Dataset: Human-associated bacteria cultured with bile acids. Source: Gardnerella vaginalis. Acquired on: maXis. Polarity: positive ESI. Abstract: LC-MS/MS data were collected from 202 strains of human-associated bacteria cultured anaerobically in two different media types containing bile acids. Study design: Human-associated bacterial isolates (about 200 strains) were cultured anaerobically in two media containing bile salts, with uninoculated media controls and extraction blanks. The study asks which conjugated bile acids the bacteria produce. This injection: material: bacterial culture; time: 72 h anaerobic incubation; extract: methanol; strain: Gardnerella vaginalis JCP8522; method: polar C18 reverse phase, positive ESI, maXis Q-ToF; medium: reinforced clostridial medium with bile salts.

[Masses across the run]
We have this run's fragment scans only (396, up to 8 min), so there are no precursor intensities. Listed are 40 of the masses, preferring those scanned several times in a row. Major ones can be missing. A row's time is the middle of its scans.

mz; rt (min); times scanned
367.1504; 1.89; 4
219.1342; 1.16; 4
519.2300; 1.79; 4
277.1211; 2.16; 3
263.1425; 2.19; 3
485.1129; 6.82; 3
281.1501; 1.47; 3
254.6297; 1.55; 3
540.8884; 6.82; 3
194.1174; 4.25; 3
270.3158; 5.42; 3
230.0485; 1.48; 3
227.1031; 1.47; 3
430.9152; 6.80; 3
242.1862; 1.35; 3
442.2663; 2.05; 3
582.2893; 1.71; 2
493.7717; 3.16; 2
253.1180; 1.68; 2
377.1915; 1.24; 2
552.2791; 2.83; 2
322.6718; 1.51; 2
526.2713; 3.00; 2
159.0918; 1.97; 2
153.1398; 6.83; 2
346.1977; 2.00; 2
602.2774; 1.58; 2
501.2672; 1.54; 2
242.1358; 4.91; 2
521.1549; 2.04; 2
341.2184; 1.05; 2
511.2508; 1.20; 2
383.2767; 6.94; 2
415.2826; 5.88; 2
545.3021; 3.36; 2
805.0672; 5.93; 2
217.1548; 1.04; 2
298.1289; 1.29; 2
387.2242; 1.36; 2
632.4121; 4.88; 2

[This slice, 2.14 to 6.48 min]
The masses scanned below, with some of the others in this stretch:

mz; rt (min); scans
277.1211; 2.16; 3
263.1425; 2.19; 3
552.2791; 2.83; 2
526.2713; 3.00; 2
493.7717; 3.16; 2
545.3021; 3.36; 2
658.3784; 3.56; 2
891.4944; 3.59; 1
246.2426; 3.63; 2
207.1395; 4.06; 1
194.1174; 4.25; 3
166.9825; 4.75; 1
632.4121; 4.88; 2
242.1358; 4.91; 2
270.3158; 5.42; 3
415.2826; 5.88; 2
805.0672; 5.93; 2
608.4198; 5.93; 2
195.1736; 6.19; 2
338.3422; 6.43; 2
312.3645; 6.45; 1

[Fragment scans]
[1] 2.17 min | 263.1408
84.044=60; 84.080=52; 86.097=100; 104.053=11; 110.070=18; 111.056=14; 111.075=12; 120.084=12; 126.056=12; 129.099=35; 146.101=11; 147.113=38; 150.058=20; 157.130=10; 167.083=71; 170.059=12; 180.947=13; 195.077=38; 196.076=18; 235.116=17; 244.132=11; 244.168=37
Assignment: Likely formula C11H22N2O3S ([M+H]+, ion C11H23N2O3S+). This scan alone may not settle the call.
Assigned peaks: 150.058 = C5H12NO2S+ (C6H11NO lost) | 147.113 = C6H15N2O2+ (C5H8OS lost) | 146.101 = C7H16NS+ (C4H7NO3 lost) | 120.084 = C5H14NS+ (C6H9NO3 lost) | 111.056 = C5H7N2O+ | 104.053 = C4H10NS+ (C7H13NO3 lost) | 86.097 = C5H12N+ (C6H11NO3S lost) | 84.080 = C5H10N+ (C6H13NO3S lost) | 84.044 = C4H6NO+ (C7H17NO2S lost)
Chance of each structure for C11H22N2O3S [M+H]+: Leu-met, CSCCC(NC(=O)C(N)CC(C)C)C(=O)O, p=15% | H-Ile-Met-OH, CCC(C)C(N)C(=O)NC(CCSC)C(=O)O, p=5% | none of these, p=80%

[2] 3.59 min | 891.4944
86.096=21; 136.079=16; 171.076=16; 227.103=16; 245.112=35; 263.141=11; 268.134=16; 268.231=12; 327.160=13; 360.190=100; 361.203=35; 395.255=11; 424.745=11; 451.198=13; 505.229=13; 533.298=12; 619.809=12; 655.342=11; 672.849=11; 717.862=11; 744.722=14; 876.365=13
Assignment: By mass alone: 171.076 C7H11N2O3+, 86.096 C5H12N+. Possible markers: 86.096 (leucine or isoleucine immonium).

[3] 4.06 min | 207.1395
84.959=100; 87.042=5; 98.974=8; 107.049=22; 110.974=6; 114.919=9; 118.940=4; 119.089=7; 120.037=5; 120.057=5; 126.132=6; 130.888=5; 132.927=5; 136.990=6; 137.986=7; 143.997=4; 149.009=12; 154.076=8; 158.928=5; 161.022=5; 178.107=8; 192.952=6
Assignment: Tentative composition C13H19O2+. This scan alone may not settle the call. Some main peaks are unassigned, so the spectrum may be mixed.

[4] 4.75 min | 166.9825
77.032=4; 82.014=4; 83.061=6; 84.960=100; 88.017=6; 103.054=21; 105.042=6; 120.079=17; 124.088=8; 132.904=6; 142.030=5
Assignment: Unassigned.

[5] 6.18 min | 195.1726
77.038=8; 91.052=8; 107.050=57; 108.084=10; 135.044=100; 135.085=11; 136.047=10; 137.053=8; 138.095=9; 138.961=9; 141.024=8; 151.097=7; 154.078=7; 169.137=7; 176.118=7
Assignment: Not annotated.

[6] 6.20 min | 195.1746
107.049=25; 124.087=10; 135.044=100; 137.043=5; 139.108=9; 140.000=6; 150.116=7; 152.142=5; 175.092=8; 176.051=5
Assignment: Composition C13H23O+; not identified further. This scan alone may not settle the call. Some main peaks are unassigned, so the spectrum may be mixed.

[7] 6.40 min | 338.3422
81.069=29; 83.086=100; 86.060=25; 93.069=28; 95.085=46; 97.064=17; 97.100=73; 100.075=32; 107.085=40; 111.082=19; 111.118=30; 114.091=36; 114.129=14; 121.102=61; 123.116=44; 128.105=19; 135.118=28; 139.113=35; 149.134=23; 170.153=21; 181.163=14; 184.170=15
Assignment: Likely formula C22H43NO ([M+H]+, ion C22H44NO+). Class: Fatty Acyls.
Assigned peaks: 184.170 = C11H22NO+ (C11H22 lost) | 170.153 = C10H20NO+ (C12H24 lost) | 123.116 = C9H15+ | 121.102 = C9H13+ | 114.091 = C6H12NO+ | 107.085 = C8H11+ | 100.075 = C5H10NO+ | 95.085 = C7H11+ | 86.060 = C4H8NO+ | 83.086 = C6H11+

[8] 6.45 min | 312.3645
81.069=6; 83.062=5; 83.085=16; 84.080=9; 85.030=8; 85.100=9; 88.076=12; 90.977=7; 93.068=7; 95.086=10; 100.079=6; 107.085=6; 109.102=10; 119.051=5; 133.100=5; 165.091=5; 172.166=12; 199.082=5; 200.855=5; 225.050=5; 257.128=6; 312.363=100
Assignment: By mass alone: 109.102 C8H13+, 107.085 C8H11+, 95.086 C7H11+, 88.076 C4H10NO+, 84.080 C5H10N+, 83.085 C6H11+, 81.069 C6H9+. Possible markers: 84.080 (lysine or pipecolate immonium).

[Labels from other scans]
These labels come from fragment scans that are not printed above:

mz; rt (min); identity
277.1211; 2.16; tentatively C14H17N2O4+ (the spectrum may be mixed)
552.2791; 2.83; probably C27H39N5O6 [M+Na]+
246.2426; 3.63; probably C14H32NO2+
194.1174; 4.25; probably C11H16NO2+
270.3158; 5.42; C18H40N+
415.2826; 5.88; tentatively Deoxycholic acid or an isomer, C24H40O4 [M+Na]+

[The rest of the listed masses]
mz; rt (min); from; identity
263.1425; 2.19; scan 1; probably C11H22N2O3S [M+H]+
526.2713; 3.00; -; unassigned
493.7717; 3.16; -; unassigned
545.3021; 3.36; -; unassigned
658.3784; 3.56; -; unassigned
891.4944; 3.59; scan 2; unassigned
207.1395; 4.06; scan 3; tentatively C13H19O2+ (the spectrum may be mixed)
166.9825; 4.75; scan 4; unassigned
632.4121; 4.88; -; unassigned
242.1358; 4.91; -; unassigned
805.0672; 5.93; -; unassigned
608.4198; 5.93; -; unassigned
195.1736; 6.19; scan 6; probably C13H23O+ (the spectrum may be mixed)
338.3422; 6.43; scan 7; probably C22H43NO [M+H]+
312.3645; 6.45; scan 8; unassigned